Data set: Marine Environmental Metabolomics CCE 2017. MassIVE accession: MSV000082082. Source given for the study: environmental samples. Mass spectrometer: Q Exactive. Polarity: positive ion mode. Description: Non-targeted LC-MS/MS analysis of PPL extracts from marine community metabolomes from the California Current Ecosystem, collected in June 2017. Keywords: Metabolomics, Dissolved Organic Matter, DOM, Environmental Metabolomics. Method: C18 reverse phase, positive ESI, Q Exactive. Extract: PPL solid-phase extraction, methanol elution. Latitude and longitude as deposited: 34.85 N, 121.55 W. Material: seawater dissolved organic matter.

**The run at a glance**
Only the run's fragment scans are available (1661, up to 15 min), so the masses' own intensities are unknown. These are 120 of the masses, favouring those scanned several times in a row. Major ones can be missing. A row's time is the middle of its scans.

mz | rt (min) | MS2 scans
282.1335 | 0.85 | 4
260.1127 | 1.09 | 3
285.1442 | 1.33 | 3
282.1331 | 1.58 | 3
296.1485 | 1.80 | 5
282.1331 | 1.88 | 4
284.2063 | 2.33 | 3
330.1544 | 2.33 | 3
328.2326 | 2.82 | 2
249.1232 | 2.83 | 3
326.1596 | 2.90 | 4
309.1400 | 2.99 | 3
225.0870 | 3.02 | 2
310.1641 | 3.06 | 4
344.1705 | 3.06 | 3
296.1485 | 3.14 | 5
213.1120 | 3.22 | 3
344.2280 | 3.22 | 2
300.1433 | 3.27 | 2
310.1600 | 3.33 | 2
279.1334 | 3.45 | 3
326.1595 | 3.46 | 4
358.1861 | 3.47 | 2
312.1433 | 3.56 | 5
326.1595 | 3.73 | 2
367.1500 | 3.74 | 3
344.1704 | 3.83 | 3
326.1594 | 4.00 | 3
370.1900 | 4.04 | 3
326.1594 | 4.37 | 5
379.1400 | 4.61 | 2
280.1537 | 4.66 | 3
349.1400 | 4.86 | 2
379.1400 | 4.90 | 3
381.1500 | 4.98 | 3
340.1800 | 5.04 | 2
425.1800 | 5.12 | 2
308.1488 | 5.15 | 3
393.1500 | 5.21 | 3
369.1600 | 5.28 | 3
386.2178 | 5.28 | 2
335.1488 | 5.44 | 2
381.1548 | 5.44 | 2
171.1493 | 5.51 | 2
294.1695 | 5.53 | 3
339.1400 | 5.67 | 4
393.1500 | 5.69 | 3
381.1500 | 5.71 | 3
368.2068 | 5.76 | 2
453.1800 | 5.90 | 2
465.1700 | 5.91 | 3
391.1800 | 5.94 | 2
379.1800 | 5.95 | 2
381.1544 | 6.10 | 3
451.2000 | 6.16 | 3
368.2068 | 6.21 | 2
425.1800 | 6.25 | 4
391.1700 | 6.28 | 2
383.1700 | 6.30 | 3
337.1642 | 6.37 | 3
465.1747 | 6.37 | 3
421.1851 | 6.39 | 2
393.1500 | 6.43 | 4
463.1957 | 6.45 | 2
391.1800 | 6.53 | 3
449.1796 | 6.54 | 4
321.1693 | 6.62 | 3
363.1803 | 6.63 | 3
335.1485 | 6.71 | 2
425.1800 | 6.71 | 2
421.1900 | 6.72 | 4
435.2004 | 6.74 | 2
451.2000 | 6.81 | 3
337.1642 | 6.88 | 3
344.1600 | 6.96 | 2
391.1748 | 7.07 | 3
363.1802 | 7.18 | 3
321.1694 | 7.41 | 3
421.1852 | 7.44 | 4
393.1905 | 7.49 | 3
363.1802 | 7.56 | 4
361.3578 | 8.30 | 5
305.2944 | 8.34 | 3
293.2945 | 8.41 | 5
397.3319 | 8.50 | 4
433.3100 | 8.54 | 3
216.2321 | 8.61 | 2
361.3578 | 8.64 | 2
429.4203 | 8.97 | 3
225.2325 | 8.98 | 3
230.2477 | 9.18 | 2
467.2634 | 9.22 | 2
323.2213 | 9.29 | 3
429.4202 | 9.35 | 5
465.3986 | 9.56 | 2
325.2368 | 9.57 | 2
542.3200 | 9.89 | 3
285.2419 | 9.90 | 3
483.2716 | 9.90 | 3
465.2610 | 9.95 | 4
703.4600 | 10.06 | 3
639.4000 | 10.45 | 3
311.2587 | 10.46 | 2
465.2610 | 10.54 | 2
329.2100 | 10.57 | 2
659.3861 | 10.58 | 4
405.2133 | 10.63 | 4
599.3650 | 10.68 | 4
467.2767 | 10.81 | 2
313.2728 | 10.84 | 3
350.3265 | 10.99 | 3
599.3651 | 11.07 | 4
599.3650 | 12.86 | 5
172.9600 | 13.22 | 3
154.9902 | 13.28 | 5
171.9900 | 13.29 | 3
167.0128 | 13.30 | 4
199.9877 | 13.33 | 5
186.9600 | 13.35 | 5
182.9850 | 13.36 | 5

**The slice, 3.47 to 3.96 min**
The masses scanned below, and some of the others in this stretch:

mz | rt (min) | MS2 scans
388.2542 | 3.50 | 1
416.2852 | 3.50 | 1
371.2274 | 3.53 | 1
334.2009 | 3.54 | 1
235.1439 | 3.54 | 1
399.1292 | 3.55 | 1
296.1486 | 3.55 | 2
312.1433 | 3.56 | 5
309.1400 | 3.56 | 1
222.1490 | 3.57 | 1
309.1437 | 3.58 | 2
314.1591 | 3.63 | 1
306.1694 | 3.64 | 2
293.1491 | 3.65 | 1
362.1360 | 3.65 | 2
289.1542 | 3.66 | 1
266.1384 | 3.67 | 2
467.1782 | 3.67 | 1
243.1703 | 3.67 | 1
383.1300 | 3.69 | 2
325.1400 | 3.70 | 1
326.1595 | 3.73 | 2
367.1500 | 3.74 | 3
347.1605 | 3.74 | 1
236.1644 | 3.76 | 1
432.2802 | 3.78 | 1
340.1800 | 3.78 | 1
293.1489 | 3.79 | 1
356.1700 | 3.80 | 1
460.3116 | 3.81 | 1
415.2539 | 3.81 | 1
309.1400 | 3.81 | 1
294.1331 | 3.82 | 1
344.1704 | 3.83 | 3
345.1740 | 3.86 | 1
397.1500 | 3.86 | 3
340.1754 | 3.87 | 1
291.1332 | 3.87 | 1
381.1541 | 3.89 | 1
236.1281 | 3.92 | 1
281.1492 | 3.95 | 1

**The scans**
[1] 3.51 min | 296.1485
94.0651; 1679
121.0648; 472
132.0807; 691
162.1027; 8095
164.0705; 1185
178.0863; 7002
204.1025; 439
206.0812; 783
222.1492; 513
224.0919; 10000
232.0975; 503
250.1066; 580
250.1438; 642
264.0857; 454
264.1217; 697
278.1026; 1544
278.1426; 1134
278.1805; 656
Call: The ion is C15H22NO5+.
Assigned peaks:
- 94.0651 C6H8N+
- 121.0648 C8H9O+ loss of C7H13NO4
- 132.0807 C9H10N+ loss of C6H12O5
- 164.0705 C9H10NO2+ loss of C6H12O3
- 178.0863 C10H12NO2+ loss of C5H10O3
- 204.1025 C12H14NO2+ loss of C3H8O3
- 206.0812 C11H12NO3+ loss of C4H10O2
- 222.1492 C13H20NO2+ loss of C2H2O3
- 224.0919 C11H14NO4+ loss of C4H8O
- 232.0975 C13H14NO3+
- 250.1066 C13H16NO4+ loss of C2H6O
- 250.1438 C14H20NO3+ loss of CH2O2

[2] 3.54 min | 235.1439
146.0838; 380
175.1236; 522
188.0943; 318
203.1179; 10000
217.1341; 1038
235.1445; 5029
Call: Likely formula C13H18N2O2 ([M+H]+, ion C13H19N2O2+).
Assigned peaks:
- 175.1236 C11H15N2+ loss of C2H4O2
- 203.1179 C12H15N2O+ loss of CH4O
- 217.1341 C13H17N2O+ loss of H2O
- 235.1445 C13H19N2O2+ precursor

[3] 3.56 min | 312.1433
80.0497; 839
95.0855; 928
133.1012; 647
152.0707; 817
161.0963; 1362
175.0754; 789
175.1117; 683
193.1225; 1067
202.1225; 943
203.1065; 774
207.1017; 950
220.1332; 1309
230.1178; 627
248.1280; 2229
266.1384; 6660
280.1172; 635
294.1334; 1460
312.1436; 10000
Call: Level 2: 3-Pyrrolidineacetic acid, 2-carboxy-4-[(1Z,3E,5R)-5-carboxy-1-methyl-1,3-hexadien-1-yl]-, (2S,3S,4S)- | C15H21NO6 | [M+H]+ | CC(=CC=CC(C)C(=O)O)C1CNC(C(=O)O)C1CC(=O)O. Belongs to Organic acids and derivatives > Carboxylic acids and derivatives.
Assigned peaks:
- 80.0497 C5H6N+
- 95.0855 C7H11+
- 133.1012 C10H13+ loss of C5H9NO6
- 152.0707 C8H10NO2+ loss of C7H12O4
- 161.0963 C11H13O+ loss of C4H9NO5
- 175.1117 C12H15O+ loss of C3H7NO5
- 193.1225 C12H17O2+ loss of C3H5NO4
- 202.1225 C13H16NO+ loss of C2H6O5
- 203.1065 C13H15O2+ loss of C2H7NO4
- 207.1017 C12H15O3+ loss of C3H7NO3
- 220.1332 C13H18NO2+ loss of C2H4O4
- 230.1178 C14H16NO2+
- 248.1280 C14H18NO3+ loss of CH2O2 + H2O
- 266.1384 C14H20NO4+ loss of CH2O2
- 294.1334 C15H20NO5+ loss of H2O
- 312.1436 C15H22NO6+ precursor

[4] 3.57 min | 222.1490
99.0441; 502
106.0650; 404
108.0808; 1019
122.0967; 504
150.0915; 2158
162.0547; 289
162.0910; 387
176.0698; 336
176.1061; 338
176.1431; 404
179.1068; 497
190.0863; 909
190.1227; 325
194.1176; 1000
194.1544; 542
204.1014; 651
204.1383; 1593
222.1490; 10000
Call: The ion is C13H20NO2+.
Assigned peaks:
- 99.0441 C5H7O2+ loss of C8H13N
- 106.0650 C7H8N+ loss of C6H12O2
- 108.0808 C7H10N+ loss of C6H10O2
- 122.0967 C8H12N+ loss of C5H8O2
- 150.0915 C9H12NO+ loss of C4H8O
- 162.0910 C10H12NO+ loss of C3H8O
- 176.1061 C11H14NO+ loss of C2H6O
- 176.1431 C12H18N+ loss of CH2O2
- 179.1068 C11H15O2+ loss of C2H5N
- 190.1227 C12H16NO+ loss of CH4O
- 194.1176 C11H16NO2+ loss of C2H4
- 194.1544 C12H20NO+ loss of CO
- 204.1383 C13H18NO+ loss of H2O
- 222.1490 C13H20NO2+ precursor

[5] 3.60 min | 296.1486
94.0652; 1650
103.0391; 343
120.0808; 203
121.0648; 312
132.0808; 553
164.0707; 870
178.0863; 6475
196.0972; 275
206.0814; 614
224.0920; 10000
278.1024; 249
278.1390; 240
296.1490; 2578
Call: The ion is C15H22NO5+.
Assigned peaks:
- 94.0652 C6H8N+
- 132.0808 C9H10N+ loss of C6H12O5
- 164.0707 C9H10NO2+ loss of C6H12O3
- 178.0863 C10H12NO2+ loss of C5H10O3
- 206.0814 C11H12NO3+ loss of C4H10O2
- 224.0920 C11H14NO4+ loss of C4H8O
- 296.1490 C15H22NO5+ precursor

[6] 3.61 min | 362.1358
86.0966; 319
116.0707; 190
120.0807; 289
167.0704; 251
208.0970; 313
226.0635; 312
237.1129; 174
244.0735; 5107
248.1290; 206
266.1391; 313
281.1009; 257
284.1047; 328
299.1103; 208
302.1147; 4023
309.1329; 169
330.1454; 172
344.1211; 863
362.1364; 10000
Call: Losses from the precursor: C2H4O2 to 302.1147. Fragments with one fitting formula: 120.0807 C8H10N+, 86.0966 C5H12N+.

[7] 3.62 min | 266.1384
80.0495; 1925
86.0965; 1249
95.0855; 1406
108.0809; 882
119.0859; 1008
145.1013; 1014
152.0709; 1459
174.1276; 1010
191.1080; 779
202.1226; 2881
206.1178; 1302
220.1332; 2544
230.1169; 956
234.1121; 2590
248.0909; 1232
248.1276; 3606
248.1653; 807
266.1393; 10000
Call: The ion is C14H20NO4+.
Assigned peaks:
- 80.0495 C5H6N+ loss of C9H14O4
- 86.0965 C5H12N+ loss of C9H8O4
- 95.0855 C7H11+ loss of C7H9NO4
- 108.0809 C7H10N+ loss of C7H10O4
- 119.0859 C9H11+ loss of C5H9NO4
- 152.0709 C8H10NO2+ loss of C6H10O2
- 174.1276 C12H16N+ loss of C2H4O4
- 202.1226 C13H16NO+ loss of CH2O2 + H2O
- 206.1178 C12H16NO2+ loss of C2H4O2
- 220.1332 C13H18NO2+ loss of CH2O2
- 230.1169 C14H16NO2+ loss of 2 H2O
- 234.1121 C13H16NO3+ loss of CH4O
- 248.1276 C14H18NO3+ loss of H2O
- 266.1393 C14H20NO4+ precursor

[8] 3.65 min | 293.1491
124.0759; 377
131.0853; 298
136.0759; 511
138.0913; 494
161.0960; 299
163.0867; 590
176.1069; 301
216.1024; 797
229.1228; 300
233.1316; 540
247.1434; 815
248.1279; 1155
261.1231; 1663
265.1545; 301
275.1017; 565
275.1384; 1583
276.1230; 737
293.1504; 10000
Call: The ion is C15H21N2O4+.
Assigned peaks:
- 124.0759 C7H10NO+ loss of C8H11NO3
- 131.0853 C10H11+ loss of C5H10N2O4
- 136.0759 C8H10NO+ loss of C7H11NO3
- 138.0913 C8H12NO+ loss of C7H9NO3
- 161.0960 C11H13O+ loss of C4H8N2O3
- 163.0867 C9H11N2O+ loss of C6H10O3
- 176.1069 C11H14NO+ loss of C4H7NO3
- 216.1024 C13H14NO2+ loss of C2H7NO2
- 247.1434 C14H19N2O2+ loss of CH2O2
- 248.1279 C14H18NO3+ loss of CH3NO
- 261.1231 C14H17N2O3+ loss of CH4O
- 265.1545 C14H21N2O3+ loss of CO
- 275.1384 C15H19N2O3+ loss of H2O
- 276.1230 C15H18NO4+ loss of NH3
- 293.1504 C15H21N2O4+ precursor

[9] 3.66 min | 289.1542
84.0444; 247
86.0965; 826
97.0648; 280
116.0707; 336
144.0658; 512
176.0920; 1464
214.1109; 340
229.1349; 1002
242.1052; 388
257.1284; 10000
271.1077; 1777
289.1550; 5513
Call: Tentatively COC(=O)c1ccc(C)cc1C1=NC(C)(C(C)C)C(=O)N1 (C16H20N2O3, [M+H]+).
Assigned peaks:
- 86.0965 C5H12N+
- 144.0658 C6H10NO3+ loss of C10H11N
- 257.1284 C15H17N2O2+ loss of CH4O
- 289.1550 C16H21N2O3+ precursor
Possible structures for C16H20N2O3 [M+H]+ (probability):
- COC(=O)c1ccc(C)cc1C1=NC(C)(C(C)C)C(=O)N1 0.60
- Imazamethabenz methyl (meta), COC(=O)c1cc(C)ccc1C1=NC(C)(C(C)C)C(=O)N1 0.16
- Rollipyrrole, C=CC1=C(C)C(=O)NC1(C=C1NC(=O)C(CC)=C1C)OC 0.06
- CCC1=C(C)C(=O)NC1=Cc1[nH]c(C)c(C(=O)OC)c1C 0.04
- other 0.14

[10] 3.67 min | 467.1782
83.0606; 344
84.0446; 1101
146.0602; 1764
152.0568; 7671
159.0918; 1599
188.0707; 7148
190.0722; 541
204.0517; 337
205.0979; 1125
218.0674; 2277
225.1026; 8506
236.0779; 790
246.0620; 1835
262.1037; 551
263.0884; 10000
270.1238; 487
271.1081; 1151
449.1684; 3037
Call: Likely formula C21H22N8O5 ([M+H]+, ion C21H23N8O5+). Class: Carboxylic acids and derivatives.
Assigned peaks:
- 84.0446 C4H6NO+
- 146.0602 C9H8NO+
- 152.0568 C5H6N5O+
- 159.0918 C10H11N2+
- 188.0707 C11H10NO2+
- 205.0979 C11H13N2O2+
- 218.0674 C9H8N5O2+
- 225.1026 C14H13N2O+
- 236.0779 C9H10N5O3+
- 246.0620 C10H8N5O3+
- 263.0884 C10H11N6O3+
- 270.1238 C15H16N3O2+ loss of C6H7N5O3
- 271.1081 C15H15N2O3+ loss of C6H8N6O2
- 449.1684 C21H21N8O4+ loss of H2O

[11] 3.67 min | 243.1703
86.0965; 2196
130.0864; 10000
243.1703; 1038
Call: Likely formula C12H22N2O3 ([M+H]+, ion C12H23N2O3+). Class: Carboxylic acids and derivatives.
Assigned peaks:
- 86.0965 C5H12N+ loss of C7H11NO3
- 130.0864 C6H12NO2+ loss of C6H11NO
- 243.1703 C12H23N2O3+ precursor

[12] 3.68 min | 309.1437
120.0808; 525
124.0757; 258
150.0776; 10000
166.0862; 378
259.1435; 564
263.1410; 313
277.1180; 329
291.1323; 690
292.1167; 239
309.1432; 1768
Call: Tentative composition C15H21N2O5+.

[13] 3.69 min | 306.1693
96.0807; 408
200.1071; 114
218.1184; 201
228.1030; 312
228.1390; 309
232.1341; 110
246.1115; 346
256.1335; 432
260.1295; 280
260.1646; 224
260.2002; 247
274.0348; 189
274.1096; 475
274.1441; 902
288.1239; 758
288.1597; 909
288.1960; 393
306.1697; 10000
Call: The ion is C17H24NO4+.
Assigned peaks:
- 96.0807 C6H10N+
- 200.1071 C13H14NO+ loss of C4H10O3
- 218.1184 C13H16NO2+ loss of C4H8O2
- 228.1390 C15H18NO+ loss of C2H6O3
- 232.1341 C14H18NO2+ loss of C3H6O2
- 256.1335 C16H18NO2+
- 260.1646 C16H22NO2+ loss of CH2O2
- 274.1441 C16H20NO3+ loss of CH4O
- 288.1597 C17H22NO3+ loss of H2O
- 306.1697 C17H24NO4+ precursor

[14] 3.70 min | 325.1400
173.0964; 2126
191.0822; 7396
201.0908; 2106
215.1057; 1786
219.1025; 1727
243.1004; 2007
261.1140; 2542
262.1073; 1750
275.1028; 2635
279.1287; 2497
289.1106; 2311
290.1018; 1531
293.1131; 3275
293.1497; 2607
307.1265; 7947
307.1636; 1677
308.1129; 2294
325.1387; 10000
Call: The ion is C15H21N2O6+.
Assigned peaks:
- 173.0964 C12H13O+ loss of C3H8N2O5
- 191.0822 C10H11N2O2+ loss of C5H10O4
- 201.0908 C13H13O2+ loss of C2H8N2O4
- 219.1025 C13H15O3+ loss of C2H6N2O3
- 262.1073 C14H16NO4+ loss of CH5NO2
- 275.1028 C14H15N2O4+
- 290.1018 C15H16NO5+ loss of H2O + NH3
- 293.1131 C14H17N2O5+ loss of CH4O
- 308.1129 C15H18NO6+ loss of NH3
- 325.1387 C15H21N2O6+ precursor

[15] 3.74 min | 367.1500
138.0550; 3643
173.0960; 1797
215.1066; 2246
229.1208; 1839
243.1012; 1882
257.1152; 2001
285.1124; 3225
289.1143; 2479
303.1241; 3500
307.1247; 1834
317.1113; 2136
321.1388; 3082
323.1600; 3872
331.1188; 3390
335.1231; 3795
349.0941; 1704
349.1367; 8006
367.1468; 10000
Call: Losses from the precursor: CH4O to 335.1231, CO2 to 323.1600. Fragments with one fitting formula: 138.0550 C7H8NO2+.

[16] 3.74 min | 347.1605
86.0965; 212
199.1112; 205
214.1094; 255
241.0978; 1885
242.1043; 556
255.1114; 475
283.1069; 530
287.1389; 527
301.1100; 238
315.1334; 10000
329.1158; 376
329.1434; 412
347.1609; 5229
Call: Tentatively COc1cc(-c2nc3c(n2O)C(=O)CC(C)(C)C3)cc(OC)c1OC or a related isomer (C18H22N2O5, [M+H]+).
Assigned peaks:
- 241.0978 C14H13N2O2+ loss of C4H10O3
- 283.1069 C16H15N2O3+
- 287.1389 C16H19N2O3+ loss of C2H4O2
- 315.1334 C17H19N2O4+ loss of CH4O
- 347.1609 C18H23N2O5+ precursor

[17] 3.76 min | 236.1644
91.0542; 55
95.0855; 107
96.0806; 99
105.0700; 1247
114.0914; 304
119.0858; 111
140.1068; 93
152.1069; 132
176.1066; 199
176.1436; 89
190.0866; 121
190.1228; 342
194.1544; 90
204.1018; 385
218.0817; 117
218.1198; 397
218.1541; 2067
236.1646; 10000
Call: The ion is C14H22NO2+.
Assigned peaks:
- 95.0855 C7H11+ loss of C7H11NO2
- 96.0806 C6H10N+ loss of C8H12O2
- 105.0700 C8H9+ loss of C6H13NO2
- 114.0914 C6H12NO+ loss of C8H10O
- 119.0858 C9H11+ loss of C5H11NO2
- 140.1068 C8H14NO+ loss of C6H8O
- 152.1069 C9H14NO+ loss of C5H8O
- 176.1066 C11H14NO+ loss of C3H8O
- 176.1436 C12H18N+ loss of C2H4O2
- 190.1228 C12H16NO+ loss of C2H6O
- 194.1544 C12H20NO+ loss of C2H2O
- 218.1541 C14H20NO+ loss of H2O
- 236.1646 C14H22NO2+ precursor

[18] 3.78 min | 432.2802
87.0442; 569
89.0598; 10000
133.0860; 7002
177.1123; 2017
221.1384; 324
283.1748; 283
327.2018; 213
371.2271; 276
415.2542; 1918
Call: Likely Nonaethylene glycol, OCCOCCOCCOCCOCCOCCOCCOCCOCCO (C18H38O10, [M+NH4]+). Class: Organooxygen compounds.
Assigned peaks:
- 87.0442 C4H7O2+
- 89.0598 C4H9O2+ (piece *CCOCCO)
- 133.0860 C6H13O3+ (piece *CCOCCOCCO)
- 177.1123 C8H17O4+ (piece *CCOCCOCCOCCO)
- 415.2542 C18H39O10+ loss of NH3
Possible structures for C18H38O10 [M+NH4]+ (probability):
- Nonaethylene glycol, OCCOCCOCCOCCOCCOCCOCCOCCOCCO 0.88
- other 0.12

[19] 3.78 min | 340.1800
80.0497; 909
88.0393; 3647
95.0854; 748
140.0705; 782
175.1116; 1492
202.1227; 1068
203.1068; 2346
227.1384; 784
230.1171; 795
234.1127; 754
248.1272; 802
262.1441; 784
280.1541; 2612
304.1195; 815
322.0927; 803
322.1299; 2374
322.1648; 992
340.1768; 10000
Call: Likely calcium adduct ion: CaC16H30NO4+.

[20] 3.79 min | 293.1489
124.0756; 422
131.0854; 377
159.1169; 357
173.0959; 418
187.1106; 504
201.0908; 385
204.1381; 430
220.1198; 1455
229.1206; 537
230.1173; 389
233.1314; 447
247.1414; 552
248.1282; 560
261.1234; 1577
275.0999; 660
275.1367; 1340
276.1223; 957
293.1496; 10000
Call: Likely formula C15H20N2O4 ([M+H]+, ion C15H21N2O4+).
Assigned peaks:
- 124.0756 C7H10NO+ loss of C8H11NO3
- 131.0854 C10H11+ loss of C5H10N2O4
- 159.1169 C12H15+ loss of C3H6N2O4
- 173.0959 C12H13O+ loss of C3H8N2O3
- 201.0908 C13H13O2+ loss of C2H8N2O2
- 204.1381 C13H18NO+ loss of C2H3NO3
- 220.1198 C12H16N2O2+•
- 230.1173 C14H16NO2+ loss of CH5NO2
- 248.1282 C14H18NO3+ loss of CH3NO
- 261.1234 C14H17N2O3+ loss of CH4O
- 276.1223 C15H18NO4+ loss of NH3
- 293.1496 C15H21N2O4+ precursor

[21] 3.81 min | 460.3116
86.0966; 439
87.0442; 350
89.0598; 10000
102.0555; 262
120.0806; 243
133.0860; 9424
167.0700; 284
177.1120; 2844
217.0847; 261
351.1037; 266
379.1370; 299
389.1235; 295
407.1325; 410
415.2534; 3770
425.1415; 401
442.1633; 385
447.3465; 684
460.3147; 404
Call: Tentatively PEG-10EO, CCOCCOCCOCCOCCOCCOCCOCCOCCOCCO (C20H42O10, [M+NH4]+). Class: Organooxygen compounds.
Assigned peaks:
- 89.0598 C4H9O2+
- 133.0860 C6H13O3+
- 177.1120 C8H17O4+
- 415.2534 C18H39O10+ loss of C2H7N
- 460.3147 C20H46NO10+ precursor
Possible structures for C20H42O10 [M+NH4]+ (probability):
- PEG-10EO, CCOCCOCCOCCOCCOCCOCCOCCOCCOCCO 0.52
- other 0.48

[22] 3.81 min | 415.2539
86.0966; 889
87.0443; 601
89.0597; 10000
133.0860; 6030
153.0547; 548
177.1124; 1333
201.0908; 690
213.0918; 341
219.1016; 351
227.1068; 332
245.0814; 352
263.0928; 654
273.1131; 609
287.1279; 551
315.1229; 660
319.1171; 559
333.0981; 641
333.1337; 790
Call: Appears at about the same time as scan 18, and together they fit one molecule, C18H38O10, as [M+NH4]+ there and [M+H]+ here. Likely Nonaethylene glycol, OCCOCCOCCOCCOCCOCCOCCOCCOCCO (C18H38O10, [M+H]+). Class: Organooxygen compounds.
Assigned peaks:
- 87.0443 C4H7O2+
- 89.0597 C4H9O2+ (piece *CCOCCO)
- 133.0860 C6H13O3+ (piece *CCOCCOCCO)
- 153.0547 C8H9O3+
- 177.1124 C8H17O4+ (piece *CCOCCOCCOCCO)
- 201.0908 C13H13O2+
Possible structures for C18H38O10 [M+H]+ (probability):
- Nonaethylene glycol, OCCOCCOCCOCCOCCOCCOCCOCCOCCO 0.83
- other 0.17

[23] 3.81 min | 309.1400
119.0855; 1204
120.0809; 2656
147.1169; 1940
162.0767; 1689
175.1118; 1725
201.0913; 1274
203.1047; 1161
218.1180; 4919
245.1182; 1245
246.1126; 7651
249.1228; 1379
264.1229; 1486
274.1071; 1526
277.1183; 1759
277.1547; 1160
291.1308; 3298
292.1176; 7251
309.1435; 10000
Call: Likely calcium adduct ion: CaC10H27N3O3S+.

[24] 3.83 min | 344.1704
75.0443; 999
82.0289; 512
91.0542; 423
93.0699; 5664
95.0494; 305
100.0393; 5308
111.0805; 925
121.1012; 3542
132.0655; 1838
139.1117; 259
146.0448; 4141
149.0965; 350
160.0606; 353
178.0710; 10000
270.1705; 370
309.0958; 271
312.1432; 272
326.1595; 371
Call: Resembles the [M+H]+ spectrum of a known compound (CC(=CCNC(CCC(=O)O)C(=O)O)CCC=C(C)C(=O)O, m/z 314.1598); the precursor differs by +CH2O. Ion C16H26NO7+, neutral C16H25NO7. The formula is firmer than the structure.
Assigned peaks:
- 75.0443 C3H7O2+
- 91.0542 C7H7+
- 93.0699 C7H9+
- 95.0494 C6H7O+
- 111.0805 C7H11O+
- 121.1012 C9H13+
- 132.0655 C5H10NO3+
- 139.1117 C9H15O+
- 149.0965 C10H13O+ loss of C6H13NO6
- 160.0606 C6H10NO4+ loss of C10H16O3
- 178.0710 C6H12NO5+ loss of C10H14O2

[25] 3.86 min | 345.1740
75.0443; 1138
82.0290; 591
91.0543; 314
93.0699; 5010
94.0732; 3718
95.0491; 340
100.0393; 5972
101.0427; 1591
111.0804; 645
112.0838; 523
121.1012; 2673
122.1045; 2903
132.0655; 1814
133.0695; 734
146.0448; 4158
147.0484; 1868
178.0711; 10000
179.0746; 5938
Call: Likely formula C16H25NO7 ([M+H]+, ion C16H26NO7+). What was isolated is the M+1 isotope of that ion.

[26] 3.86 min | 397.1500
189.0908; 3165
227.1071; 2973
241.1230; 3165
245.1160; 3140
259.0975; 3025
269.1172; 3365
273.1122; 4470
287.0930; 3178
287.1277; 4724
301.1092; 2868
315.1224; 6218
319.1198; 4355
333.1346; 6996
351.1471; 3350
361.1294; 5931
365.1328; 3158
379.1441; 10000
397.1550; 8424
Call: Losses from the precursor: 2 H2O to 361.1294, CH2O2 + H2O to 333.1346.

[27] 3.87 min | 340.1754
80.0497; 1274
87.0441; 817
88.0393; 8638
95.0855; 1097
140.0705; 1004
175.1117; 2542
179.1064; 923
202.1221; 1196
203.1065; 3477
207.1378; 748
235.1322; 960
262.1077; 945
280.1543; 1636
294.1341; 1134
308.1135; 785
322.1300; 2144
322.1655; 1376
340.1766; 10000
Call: Likely formula C17H25NO6 ([M+H]+, ion C17H26NO6+).
Assigned peaks:
- 80.0497 C5H6N+
- 87.0441 C4H7O2+
- 88.0393 C3H6NO2+
- 95.0855 C7H11+
- 140.0705 C7H10NO2+
- 175.1117 C12H15O+ loss of C5H11NO5
- 179.1064 C11H15O2+ loss of C6H11NO4
- 202.1221 C13H16NO+ loss of C4H10O5
- 203.1065 C13H15O2+ loss of C4H11NO4
- 207.1378 C13H19O2+ loss of C4H7NO4
- 235.1322 C14H19O3+ loss of C3H7NO3
- 262.1077 C14H16NO4+
- 280.1543 C15H22NO4+ loss of C2H4O2
- 294.1341 C15H20NO5+ loss of C2H6O
- 322.1655 C17H24NO5+ loss of H2O
- 340.1766 C17H26NO6+ precursor

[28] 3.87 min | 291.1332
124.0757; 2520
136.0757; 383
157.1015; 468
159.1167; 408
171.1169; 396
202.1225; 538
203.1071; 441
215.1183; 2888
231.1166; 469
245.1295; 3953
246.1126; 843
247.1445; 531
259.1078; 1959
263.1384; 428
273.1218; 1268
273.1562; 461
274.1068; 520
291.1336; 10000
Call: The ion is C15H19N2O4+.
Assigned peaks:
- 124.0757 C7H10NO+ loss of C8H9NO3
- 136.0757 C8H10NO+ loss of C7H9NO3
- 159.1167 C12H15+ loss of C3H4N2O4
- 171.1169 C13H15+ loss of C2H4N2O4
- 202.1225 C13H16NO+ loss of C2H3NO3
- 203.1071 C13H15O2+ loss of C2H4N2O2
- 215.1183 C13H15N2O+ loss of C2H4O3
- 245.1295 C14H17N2O2+ loss of CH2O2
- 246.1126 C14H16NO3+ loss of CH3NO
- 247.1445 C14H19N2O2+ loss of CO2
- 259.1078 C14H15N2O3+ loss of CH4O
- 263.1384 C14H19N2O3+ loss of CO
- 274.1068 C15H16NO4+ loss of NH3
- 291.1336 C15H19N2O4+ precursor

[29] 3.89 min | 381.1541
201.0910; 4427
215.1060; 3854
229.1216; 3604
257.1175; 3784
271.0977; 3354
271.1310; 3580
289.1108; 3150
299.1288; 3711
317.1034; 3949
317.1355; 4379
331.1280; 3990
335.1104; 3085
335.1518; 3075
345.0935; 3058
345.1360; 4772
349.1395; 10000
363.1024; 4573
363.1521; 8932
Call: The ion is C19H25O8+. May be an in-source fragment.

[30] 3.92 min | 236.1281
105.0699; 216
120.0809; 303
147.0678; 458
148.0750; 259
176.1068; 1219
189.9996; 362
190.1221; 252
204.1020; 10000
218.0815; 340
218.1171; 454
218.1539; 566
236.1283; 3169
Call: Likely formula C13H17NO3 ([M+H]+, ion C13H18NO3+).
Assigned peaks:
- 176.1068 C11H14NO+ loss of C2H4O2
- 204.1020 C12H14NO2+ loss of CH4O
- 218.1171 C13H16NO2+ loss of H2O
- 236.1283 C13H18NO3+ precursor

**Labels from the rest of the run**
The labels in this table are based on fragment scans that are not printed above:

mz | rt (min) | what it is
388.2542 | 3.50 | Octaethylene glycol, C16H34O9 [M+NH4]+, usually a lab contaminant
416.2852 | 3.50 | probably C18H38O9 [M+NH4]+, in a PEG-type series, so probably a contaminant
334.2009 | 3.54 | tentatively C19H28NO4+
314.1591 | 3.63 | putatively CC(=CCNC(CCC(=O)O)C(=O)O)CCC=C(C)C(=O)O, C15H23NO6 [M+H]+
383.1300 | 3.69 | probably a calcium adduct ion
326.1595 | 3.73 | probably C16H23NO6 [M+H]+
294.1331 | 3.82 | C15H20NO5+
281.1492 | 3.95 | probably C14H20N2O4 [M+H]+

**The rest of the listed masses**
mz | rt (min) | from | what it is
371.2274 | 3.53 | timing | probably [M+H]+ of the molecule that gives 388.2542 (Octaethylene glycol), usually a lab contaminant
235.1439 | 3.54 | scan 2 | probably C13H18N2O2 [M+H]+
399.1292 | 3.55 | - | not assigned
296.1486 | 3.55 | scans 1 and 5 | C15H22NO5+
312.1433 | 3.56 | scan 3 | putatively 3-Pyrrolidineacetic acid, 2-carboxy-4-[(1Z,3E,5R)-5-carboxy-1-methyl-1,3-hexadien-1-yl]-, (2S,3S,4S)-, C15H21NO6 [M+H]+
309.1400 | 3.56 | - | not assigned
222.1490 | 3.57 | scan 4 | C13H20NO2+
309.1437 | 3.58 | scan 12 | tentatively C15H21N2O5+
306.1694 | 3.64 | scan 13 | C17H24NO4+
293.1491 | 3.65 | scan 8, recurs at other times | C15H21N2O4+ (perhaps background, or a peak's tail)
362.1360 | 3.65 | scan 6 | not assigned
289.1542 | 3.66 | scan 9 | tentatively COC(=O)c1ccc(C)cc1C1=NC(C)(C(C)C)C(=O)N1, C16H20N2O3 [M+H]+
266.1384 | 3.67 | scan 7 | C14H20NO4+
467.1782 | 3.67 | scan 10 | probably C21H22N8O5 [M+H]+
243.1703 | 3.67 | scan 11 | probably C12H22N2O3 [M+H]+
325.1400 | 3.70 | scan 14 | C15H21N2O6+
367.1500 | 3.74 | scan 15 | not assigned
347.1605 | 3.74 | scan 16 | tentatively COc1cc(-c2nc3c(n2O)C(=O)CC(C)(C)C3)cc(OC)c1OC or an isomer, C18H22N2O5 [M+H]+
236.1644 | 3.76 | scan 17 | C14H22NO2+
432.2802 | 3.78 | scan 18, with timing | probably [M+NH4]+ of the molecule that gives 415.2539 (likely Nonaethylene glycol), usually a lab contaminant
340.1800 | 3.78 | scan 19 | probably a calcium adduct ion
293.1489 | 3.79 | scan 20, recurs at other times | probably C15H20N2O4 [M+H]+ (perhaps background, or a peak's tail)
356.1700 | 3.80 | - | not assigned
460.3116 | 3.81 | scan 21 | tentatively PEG-10EO, C20H42O10 [M+NH4]+, usually a lab contaminant
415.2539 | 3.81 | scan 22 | likely Nonaethylene glycol, C18H38O10 [M+H]+, usually a lab contaminant
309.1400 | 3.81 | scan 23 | probably a calcium adduct ion
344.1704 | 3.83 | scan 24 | probably C16H25NO7 [M+H]+
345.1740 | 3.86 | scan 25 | perhaps an isotope peak of C16H26NO7+
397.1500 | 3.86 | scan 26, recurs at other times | not assigned (perhaps background, or a peak's tail)
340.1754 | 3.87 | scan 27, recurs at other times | probably C17H25NO6 [M+H]+ (perhaps background, or a peak's tail)
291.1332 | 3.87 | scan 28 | C15H19N2O4+
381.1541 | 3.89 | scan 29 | probably C19H25O8+
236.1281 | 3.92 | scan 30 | probably C13H17NO3 [M+H]+

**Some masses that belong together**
- At 3.50 min, 2 masses probably come from one molecule, Octaethylene glycol (C16H34O9), usually a lab contaminant: 388.2542 [M+NH4]+ and 371.2274 [M+H]+.
- At 3.81 min, 2 masses probably come from one molecule, likely Nonaethylene glycol (C18H38O10), usually a lab contaminant: 415.2539 [M+H]+ and 432.2802 [M+NH4]+.